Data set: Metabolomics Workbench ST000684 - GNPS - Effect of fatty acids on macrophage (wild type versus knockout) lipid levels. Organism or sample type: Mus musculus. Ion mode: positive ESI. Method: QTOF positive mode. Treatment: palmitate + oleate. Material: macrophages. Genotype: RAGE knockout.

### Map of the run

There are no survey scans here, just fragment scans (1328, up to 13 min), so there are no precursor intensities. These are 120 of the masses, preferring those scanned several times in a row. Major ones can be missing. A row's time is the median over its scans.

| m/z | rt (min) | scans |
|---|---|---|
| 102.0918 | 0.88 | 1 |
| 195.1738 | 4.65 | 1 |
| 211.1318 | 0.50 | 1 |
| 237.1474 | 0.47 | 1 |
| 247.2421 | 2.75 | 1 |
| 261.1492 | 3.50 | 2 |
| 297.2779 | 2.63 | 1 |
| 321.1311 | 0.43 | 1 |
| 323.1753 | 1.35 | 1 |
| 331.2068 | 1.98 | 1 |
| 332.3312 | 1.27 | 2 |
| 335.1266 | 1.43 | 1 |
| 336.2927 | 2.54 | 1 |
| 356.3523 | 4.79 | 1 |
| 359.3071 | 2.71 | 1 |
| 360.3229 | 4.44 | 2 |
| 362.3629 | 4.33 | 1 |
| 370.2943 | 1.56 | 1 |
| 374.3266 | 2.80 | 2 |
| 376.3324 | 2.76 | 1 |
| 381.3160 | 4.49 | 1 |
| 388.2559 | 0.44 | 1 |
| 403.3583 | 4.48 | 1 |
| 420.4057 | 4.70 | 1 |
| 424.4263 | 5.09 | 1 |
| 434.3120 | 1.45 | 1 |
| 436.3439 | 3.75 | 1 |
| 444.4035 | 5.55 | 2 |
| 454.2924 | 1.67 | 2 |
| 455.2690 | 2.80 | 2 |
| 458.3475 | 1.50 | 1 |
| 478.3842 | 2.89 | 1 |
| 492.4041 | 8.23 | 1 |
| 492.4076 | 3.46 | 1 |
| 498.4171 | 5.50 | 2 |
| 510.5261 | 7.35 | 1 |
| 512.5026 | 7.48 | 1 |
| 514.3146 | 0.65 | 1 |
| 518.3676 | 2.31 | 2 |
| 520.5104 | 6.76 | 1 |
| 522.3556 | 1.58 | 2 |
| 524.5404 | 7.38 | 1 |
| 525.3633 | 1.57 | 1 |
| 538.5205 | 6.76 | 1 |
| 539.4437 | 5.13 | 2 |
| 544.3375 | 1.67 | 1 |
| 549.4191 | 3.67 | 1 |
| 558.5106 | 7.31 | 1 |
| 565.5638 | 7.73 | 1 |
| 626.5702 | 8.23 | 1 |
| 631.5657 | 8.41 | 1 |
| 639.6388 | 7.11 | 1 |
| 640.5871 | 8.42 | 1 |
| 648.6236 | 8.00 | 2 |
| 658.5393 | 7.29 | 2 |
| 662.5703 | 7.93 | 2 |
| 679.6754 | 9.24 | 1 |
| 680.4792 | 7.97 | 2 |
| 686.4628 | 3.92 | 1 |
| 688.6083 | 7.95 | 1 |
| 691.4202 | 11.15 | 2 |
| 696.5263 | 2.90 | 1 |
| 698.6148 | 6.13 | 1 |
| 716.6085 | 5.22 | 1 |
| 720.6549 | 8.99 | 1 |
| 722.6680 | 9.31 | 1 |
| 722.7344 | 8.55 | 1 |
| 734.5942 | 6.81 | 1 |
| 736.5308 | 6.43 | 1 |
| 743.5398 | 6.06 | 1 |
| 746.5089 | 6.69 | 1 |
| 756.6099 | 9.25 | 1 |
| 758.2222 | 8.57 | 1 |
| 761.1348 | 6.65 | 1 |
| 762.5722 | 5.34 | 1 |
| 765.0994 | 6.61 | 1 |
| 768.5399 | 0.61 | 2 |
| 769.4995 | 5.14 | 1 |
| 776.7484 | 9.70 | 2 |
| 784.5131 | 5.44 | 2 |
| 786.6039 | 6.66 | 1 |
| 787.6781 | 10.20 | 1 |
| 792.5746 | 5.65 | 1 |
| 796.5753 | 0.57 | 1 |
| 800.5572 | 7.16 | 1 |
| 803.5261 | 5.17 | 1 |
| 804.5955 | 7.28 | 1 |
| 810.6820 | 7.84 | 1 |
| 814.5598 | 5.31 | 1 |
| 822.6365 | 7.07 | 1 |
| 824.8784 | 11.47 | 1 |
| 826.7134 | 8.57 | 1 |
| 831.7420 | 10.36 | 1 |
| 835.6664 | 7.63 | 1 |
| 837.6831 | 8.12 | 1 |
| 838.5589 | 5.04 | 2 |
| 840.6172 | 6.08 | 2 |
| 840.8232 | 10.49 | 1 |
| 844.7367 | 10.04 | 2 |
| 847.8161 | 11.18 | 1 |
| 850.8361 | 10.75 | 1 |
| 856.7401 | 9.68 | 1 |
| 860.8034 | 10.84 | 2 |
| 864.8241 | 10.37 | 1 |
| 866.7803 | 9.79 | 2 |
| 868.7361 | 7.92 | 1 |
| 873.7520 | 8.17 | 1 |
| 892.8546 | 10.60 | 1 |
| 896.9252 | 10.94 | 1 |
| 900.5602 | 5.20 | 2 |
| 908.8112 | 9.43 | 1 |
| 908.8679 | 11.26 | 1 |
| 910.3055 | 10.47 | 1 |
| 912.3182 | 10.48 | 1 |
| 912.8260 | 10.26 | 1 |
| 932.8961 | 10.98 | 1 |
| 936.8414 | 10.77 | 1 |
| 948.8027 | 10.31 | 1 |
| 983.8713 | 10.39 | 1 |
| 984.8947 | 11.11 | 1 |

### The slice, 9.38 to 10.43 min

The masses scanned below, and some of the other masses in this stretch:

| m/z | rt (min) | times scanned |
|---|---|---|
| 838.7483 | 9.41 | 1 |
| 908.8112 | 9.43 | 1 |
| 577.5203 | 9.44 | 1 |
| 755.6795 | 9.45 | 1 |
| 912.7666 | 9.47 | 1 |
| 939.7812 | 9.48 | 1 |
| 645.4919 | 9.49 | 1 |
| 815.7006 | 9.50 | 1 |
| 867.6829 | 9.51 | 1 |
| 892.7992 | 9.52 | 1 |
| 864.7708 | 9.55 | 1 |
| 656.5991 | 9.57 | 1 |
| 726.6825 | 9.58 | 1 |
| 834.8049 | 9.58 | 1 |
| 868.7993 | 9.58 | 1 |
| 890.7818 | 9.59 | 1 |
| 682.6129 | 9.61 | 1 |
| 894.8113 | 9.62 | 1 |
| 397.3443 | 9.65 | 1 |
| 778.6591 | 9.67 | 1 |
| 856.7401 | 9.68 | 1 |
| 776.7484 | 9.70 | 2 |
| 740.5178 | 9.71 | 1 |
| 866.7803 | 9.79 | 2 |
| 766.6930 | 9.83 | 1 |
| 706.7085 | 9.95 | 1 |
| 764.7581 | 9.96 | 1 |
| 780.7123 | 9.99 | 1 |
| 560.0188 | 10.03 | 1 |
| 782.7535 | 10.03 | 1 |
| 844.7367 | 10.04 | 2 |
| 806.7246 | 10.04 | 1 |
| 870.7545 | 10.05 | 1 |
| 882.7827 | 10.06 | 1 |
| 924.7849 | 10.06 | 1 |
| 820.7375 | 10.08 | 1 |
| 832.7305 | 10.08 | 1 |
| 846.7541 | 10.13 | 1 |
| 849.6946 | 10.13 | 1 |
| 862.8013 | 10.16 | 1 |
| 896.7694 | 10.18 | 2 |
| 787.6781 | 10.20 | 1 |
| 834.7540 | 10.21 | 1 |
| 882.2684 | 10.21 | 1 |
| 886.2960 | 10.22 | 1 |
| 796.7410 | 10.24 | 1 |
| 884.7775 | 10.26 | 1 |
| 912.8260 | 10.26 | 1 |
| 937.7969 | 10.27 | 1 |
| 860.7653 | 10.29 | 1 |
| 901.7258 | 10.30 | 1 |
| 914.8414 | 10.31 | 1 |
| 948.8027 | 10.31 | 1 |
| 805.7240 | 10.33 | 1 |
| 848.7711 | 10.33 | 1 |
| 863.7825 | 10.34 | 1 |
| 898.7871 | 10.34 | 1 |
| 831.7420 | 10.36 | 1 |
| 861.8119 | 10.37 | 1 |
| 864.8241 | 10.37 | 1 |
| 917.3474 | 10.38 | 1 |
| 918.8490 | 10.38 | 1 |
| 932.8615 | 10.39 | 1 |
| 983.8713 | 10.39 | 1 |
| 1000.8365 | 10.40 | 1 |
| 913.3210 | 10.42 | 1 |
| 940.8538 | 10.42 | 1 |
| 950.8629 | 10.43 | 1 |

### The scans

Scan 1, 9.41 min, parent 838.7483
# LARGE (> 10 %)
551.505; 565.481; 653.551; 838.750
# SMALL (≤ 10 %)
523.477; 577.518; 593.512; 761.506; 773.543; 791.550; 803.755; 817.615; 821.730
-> Ion formula probably C51H100NO7+.
Peak formulas, by exact mass: 551.505 C35H67O4+ | 565.481 C35H65O5+ | 593.512 C37H69O5+ | 838.750 precursor

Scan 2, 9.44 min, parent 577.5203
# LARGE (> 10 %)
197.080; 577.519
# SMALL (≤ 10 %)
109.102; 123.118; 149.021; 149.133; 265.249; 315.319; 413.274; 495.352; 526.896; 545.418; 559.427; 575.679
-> Ion formula probably C37H69O4+. Confidence 0.80.
Peak formulas, by exact mass: 109.102 C8H13+ | 123.118 C9H15+ | 149.133 C11H17+ | 197.080 C10H13O4+ | 577.519 precursor

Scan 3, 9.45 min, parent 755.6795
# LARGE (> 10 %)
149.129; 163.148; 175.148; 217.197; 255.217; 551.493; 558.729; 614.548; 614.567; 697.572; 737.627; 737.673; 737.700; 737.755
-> By mass alone: 163.148 C12H19+. Formula: undetermined. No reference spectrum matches.

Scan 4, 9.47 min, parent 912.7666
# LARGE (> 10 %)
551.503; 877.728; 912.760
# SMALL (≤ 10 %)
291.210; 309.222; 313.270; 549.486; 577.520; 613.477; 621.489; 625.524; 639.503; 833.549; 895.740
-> Mass differences fit NH3 to 895.740, H2O + NH3 to 877.728. Formula: undetermined. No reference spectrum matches.

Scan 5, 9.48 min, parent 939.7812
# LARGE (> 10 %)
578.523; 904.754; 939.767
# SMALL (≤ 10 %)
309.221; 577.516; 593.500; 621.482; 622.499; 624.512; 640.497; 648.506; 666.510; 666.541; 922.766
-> Ion formula probably C59H104NO7+.

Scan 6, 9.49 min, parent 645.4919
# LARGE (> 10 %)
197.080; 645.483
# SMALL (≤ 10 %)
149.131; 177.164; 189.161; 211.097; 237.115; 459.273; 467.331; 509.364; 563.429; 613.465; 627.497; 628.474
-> Mass differences fit CH4O to 613.465. Formula: undetermined. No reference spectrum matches.

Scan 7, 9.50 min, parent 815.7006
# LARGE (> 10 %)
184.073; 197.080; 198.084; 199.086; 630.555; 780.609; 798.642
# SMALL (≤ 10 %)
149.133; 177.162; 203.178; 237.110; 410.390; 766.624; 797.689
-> Ion formula probably C47H96N2O6P+.

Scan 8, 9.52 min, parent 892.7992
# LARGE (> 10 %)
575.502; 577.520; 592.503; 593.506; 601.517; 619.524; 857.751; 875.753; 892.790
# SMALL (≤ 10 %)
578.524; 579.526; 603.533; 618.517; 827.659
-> The ion is C55H106NO7+.

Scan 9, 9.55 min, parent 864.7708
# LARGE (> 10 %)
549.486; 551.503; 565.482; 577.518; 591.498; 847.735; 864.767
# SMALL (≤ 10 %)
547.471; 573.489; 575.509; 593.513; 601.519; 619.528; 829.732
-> Ion formula probably C53H102NO7+.
Peak formulas, by exact mass: 547.471 C35H63O4+ | 549.486 C35H65O4+ | 551.503 C35H67O4+ | 565.482 C35H65O5+ | 577.518 C37H69O4+ | 591.498 C37H67O5+ | 593.513 C37H69O5+ | 619.528 C39H71O5+ | 829.732 C53H97O6+ (loss of H2O + NH3) | 847.735 C53H99O7+ (loss of NH3) | 864.767 precursor

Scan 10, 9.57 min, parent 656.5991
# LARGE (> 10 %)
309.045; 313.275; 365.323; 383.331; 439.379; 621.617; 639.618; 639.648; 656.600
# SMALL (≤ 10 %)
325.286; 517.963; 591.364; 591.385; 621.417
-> C43H78NO3+; most likely C43H74O3 as [M+NH4]+. No structure assigned.

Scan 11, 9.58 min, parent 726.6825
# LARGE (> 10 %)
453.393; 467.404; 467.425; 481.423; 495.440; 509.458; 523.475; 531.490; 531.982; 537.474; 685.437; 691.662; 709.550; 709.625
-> Ion formula probably C45H90NO5+.

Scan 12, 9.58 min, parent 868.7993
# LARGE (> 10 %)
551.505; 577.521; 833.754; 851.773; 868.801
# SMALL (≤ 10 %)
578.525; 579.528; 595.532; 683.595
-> Ion formula probably C53H106NO7+. Confidence 0.88. Class: Glycerolipids.
Peak formulas, by exact mass: 551.505 C35H67O4+ | 595.532 C37H71O5+ | 833.754 C53H101O6+ (loss of H2O + NH3) | 851.773 C53H103O7+ (loss of NH3) | 868.801 precursor

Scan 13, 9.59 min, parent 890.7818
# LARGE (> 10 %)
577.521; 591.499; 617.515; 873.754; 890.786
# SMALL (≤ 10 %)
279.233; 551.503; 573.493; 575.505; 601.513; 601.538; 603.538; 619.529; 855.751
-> Ion formula probably C55H104NO7+.
Peak formulas, by exact mass: 551.503 C35H67O4+ | 575.505 C37H67O4+ | 577.521 C37H69O4+ | 591.499 C37H67O5+ | 603.538 C39H71O4+ | 617.515 C39H69O5+ | 619.529 C39H71O5+ | 873.754 C55H101O7+ (loss of NH3) | 890.786 precursor

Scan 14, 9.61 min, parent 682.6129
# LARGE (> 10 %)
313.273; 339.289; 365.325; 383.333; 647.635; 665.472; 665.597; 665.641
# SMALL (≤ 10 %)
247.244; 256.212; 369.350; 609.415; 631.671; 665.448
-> The ion is C45H80NO3+. This scan alone may not settle the call.

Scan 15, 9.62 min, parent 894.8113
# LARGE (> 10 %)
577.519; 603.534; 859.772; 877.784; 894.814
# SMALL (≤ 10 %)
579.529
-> Ion formula probably C55H108NO7+.
Peak formulas, by exact mass: 577.519 C37H69O4+ | 859.772 C55H103O6+ (loss of H2O + NH3) | 877.784 C55H105O7+ (loss of NH3) | 894.814 precursor

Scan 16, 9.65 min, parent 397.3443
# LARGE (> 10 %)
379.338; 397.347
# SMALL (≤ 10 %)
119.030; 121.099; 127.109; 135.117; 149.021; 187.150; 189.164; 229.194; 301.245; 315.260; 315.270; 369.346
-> Ion formula probably C28H45O+.

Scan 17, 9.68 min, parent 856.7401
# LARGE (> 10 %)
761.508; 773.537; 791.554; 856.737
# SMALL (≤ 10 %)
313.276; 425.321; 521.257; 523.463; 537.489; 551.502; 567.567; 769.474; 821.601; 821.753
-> Ion formula probably C54H98NO6+.

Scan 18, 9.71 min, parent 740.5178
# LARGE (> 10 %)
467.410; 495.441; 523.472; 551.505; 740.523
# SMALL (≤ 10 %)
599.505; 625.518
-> Ion formula probably C39H76NNaO8P+. This ion alone may not settle the call. Confidence 0.64.

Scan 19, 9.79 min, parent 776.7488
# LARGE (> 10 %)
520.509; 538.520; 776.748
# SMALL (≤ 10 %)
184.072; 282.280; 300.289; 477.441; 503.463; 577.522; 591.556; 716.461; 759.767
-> Ion formula probably C50H98NO4+. This scan alone may not settle the call. Confidence 0.69.
Peak formulas, by exact mass: 282.280 C18H36NO+ | 300.289 C18H38NO2+ | 520.509 C34H66NO2+ | 538.520 C34H68NO3+ | 577.522 C37H69O4+ (loss of C13H29N) | 776.748 precursor
Structure candidates for C50H97NO4 [M+H]+, most likely first: CCCCCCCCCCCCCC=CC(O)C(COC(=O)CCCCCCCCCCCCCCC)NC(=O)CCCCCCCCCCCCCCC: 42% | CCCCCCCCCCCCCC=CC(O)C(CO)N(C(=O)CCCCCCCCCCCCCCC)C(=O)CCCCCCCCCCCCCCC: 3% | not listed: 55%

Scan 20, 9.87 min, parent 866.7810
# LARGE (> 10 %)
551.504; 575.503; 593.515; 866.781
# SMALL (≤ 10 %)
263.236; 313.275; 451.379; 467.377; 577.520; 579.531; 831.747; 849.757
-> Ion formula probably C53H104NO7+.
Peak formulas, by exact mass: 313.275 C19H37O3+ | 451.379 C28H51O4+ | 467.377 C31H49NO2+• | 551.504 C35H67O4+ | 577.520 C37H69O4+ | 579.531 C37H71O4+ | 593.515 C37H69O5+ | 849.757 C53H101O7+ (loss of NH3) | 866.781 precursor

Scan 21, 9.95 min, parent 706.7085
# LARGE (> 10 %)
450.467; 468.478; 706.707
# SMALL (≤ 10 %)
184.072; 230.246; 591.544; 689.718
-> The ion is C46H92NO3+. Confidence 0.95. Class: Fatty Acyls.
Peak formulas, by exact mass: 450.467 C30H60NO+ | 468.478 C30H62NO2+ | 706.707 precursor

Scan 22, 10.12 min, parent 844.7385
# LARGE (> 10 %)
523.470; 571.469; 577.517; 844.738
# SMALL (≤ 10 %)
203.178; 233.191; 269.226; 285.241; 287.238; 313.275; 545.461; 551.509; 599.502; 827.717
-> triacylglycerol; TG 50:4; C53H94O6; [M+NH4]+.
Peak formulas, by exact mass: 203.178 C15H23+ | 269.226 C20H29+ | 285.241 C17H33O3+ | 287.238 C20H31O+ | 313.275 C19H37O3+ | 523.470 C33H63O4+ | 571.469 C37H63O4+ | 577.517 C37H69O4+ | 599.502 C39H67O4+ | 827.717 C53H95O6+ (loss of NH3) | 844.738 precursor

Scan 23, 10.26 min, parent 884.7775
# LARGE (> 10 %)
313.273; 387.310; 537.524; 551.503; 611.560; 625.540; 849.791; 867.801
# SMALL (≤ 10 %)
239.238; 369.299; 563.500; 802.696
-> Ion formula probably C56H102NO6+.
Peak formulas, by exact mass: 313.273 C19H37O3+ | 387.310 C22H43O5+ | 537.524 C35H69O3+ | 551.503 C35H67O4+ | 611.560 C38H75O5+ | 625.540 C38H73O6+ | 802.696 C50H92NO6+ (loss of C6H10)

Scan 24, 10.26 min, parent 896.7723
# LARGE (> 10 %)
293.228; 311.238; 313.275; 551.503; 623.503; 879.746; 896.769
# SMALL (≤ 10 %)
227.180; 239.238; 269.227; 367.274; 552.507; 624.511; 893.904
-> triacylglycerol; TG 54:6; C57H98O6; [M+NH4]+.
Peak formulas, by exact mass: 239.238 C16H31O+ | 293.228 C22H29+ | 311.238 C22H31O+ | 313.275 C19H37O3+ | 551.503 C35H67O4+ | 623.503 C41H67O4+ | 879.746 C57H99O6+ (loss of NH3) | 896.769 precursor

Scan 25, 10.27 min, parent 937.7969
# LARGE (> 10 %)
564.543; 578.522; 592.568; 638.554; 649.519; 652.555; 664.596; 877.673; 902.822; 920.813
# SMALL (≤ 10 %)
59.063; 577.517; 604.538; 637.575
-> The ion is C59H105N2O6+. This ion alone may not settle the call. Confidence 0.98.
Peak formulas, by exact mass: 592.568 C38H74NO3+ | 637.575 C40H77O5+ | 638.554 C42H72NO3+

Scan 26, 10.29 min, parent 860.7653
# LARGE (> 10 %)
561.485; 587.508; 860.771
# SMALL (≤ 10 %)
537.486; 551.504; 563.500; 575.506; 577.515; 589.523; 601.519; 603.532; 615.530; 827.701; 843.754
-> The ion is C54H102NO6+. Confidence 1.00. Class: Glycerolipids.
Peak formulas, by exact mass: 537.486 C34H65O4+ | 551.504 C35H67O4+ | 561.485 C36H65O4+ | 563.500 C36H67O4+ | 575.506 C37H67O4+ | 577.515 C37H69O4+ | 601.519 C39H69O4+ | 603.532 C39H71O4+ | 860.771 precursor

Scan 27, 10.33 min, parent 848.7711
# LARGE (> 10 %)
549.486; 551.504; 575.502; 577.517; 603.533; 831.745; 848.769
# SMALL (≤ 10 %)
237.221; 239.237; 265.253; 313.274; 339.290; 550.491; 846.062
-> [M+NH4]+ of TG 50:2, C53H98O6 (rule-based lipid annotation).
Peak formulas, by exact mass: 265.253 C18H33O+ | 313.274 C19H37O3+ | 339.290 C21H39O3+ | 549.486 C35H65O4+ | 551.504 C35H67O4+ | 575.502 C37H67O4+ | 577.517 C37H69O4+ | 603.533 C39H71O4+ | 831.745 C53H99O6+ (loss of NH3) | 848.769 precursor

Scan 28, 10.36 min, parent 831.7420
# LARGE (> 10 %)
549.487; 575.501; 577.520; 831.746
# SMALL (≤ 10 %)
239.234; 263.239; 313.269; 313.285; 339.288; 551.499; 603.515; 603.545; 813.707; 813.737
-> Comes out with scan 27, and together they fit one molecule, C53H98O6, as [M+NH4]+ there and [M+H]+ here. The ion is then C53H99O6+.
Peak formulas, by exact mass: 549.487 C35H65O4+ | 575.501 C37H67O4+ | 577.520 C37H69O4+ | 813.737 C53H97O5+ (loss of H2O) | 831.746 precursor

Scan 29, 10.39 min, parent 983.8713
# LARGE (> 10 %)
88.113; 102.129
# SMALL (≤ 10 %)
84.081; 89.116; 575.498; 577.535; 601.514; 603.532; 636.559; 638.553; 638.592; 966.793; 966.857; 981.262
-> Ion formula probably C62H115N2O6+. This ion alone may not settle the call.

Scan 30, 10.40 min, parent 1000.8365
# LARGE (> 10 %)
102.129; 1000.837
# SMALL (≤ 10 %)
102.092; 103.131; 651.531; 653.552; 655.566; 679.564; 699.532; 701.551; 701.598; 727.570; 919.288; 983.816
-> The ion is C65H110NO6+. Confidence 0.99. Class: Glycerolipids.
Peak formulas, by exact mass: 653.552 C43H73O4+ | 655.566 C43H75O4+ | 679.564 C45H75O4+ | 699.532 C47H71O4+ | 701.551 C47H73O4+ | 727.570 C49H75O4+ | 1000.837 precursor

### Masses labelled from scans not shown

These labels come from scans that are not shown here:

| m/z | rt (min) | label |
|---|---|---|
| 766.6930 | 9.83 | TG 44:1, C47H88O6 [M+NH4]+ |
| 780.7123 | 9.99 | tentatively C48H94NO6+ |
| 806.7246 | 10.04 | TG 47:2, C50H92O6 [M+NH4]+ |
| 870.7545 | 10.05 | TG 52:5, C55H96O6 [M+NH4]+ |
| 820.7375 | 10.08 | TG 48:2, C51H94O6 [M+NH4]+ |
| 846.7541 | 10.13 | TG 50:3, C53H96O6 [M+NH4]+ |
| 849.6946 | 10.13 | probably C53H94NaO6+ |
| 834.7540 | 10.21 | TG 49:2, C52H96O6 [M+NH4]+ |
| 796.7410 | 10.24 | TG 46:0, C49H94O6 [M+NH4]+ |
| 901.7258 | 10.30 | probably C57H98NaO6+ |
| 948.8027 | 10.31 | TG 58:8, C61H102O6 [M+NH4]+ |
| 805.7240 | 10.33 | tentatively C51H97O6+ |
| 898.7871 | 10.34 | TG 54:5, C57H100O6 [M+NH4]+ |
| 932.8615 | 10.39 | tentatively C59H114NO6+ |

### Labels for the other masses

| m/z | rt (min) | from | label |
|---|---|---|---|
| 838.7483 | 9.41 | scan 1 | tentatively C51H100NO7+ |
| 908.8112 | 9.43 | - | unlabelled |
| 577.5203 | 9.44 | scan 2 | tentatively C37H69O4+ |
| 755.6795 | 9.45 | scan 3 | unlabelled |
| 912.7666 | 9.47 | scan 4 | unlabelled |
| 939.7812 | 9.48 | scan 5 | perhaps an isotope peak of C59H104NO7+ |
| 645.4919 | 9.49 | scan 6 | unlabelled |
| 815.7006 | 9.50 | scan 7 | tentatively C47H96N2O6P+ |
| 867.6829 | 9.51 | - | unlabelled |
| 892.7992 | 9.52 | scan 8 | probably C55H106NO7+ |
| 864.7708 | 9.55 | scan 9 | tentatively C53H102NO7+ |
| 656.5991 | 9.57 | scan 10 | probably C43H74O3 [M+NH4]+ |
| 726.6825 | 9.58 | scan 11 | perhaps an isotope peak of C45H90NO5+ |
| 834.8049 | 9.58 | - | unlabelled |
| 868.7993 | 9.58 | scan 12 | tentatively C53H106NO7+ |
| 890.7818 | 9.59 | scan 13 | tentatively C55H104NO7+ |
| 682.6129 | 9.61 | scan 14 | probably C45H80NO3+ |
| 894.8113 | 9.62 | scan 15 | tentatively C55H108NO7+ |
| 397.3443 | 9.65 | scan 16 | tentatively C28H45O+ |
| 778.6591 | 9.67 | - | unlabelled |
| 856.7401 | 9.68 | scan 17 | tentatively C54H98NO6+ |
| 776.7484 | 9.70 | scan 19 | tentatively C50H98NO4+ |
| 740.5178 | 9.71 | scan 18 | tentatively C39H76NNaO8P+ |
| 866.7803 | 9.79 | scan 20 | tentatively C53H104NO7+ |
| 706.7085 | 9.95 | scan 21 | C46H92NO3+ |
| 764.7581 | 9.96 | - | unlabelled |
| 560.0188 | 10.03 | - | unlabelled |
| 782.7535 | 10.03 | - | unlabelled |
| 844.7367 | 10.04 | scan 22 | TG 50:4, C53H94O6 [M+NH4]+ |
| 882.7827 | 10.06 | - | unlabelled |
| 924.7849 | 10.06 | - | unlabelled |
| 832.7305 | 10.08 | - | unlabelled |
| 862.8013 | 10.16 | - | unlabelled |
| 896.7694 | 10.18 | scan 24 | TG 54:6, C57H98O6 [M+NH4]+ |
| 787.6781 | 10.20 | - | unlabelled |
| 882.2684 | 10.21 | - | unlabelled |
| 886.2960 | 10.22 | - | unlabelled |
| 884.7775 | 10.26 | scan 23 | tentatively C56H102NO6+ |
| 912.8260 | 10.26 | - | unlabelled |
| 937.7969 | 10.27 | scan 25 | probably C59H105N2O6+ |
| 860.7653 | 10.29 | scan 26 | C54H102NO6+ |
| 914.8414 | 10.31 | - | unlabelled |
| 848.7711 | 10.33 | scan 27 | TG 50:2, C53H98O6 [M+NH4]+ |
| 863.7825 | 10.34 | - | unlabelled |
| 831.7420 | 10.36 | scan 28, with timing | probably [M+H]+ of the molecule that gives 848.7711 (TG 50:2) |
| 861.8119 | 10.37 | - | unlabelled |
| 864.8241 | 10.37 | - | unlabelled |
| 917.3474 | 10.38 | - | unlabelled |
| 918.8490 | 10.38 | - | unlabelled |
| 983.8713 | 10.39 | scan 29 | tentatively C62H115N2O6+ |
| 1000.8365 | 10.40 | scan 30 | C65H110NO6+ |
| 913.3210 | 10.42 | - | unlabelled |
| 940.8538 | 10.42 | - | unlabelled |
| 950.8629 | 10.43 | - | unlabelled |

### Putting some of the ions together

- At 10.33 min, 2 masses probably come from one molecule, TG 50:2 (C53H98O6): 848.7711 [M+NH4]+ and 831.7420 [M+H]+.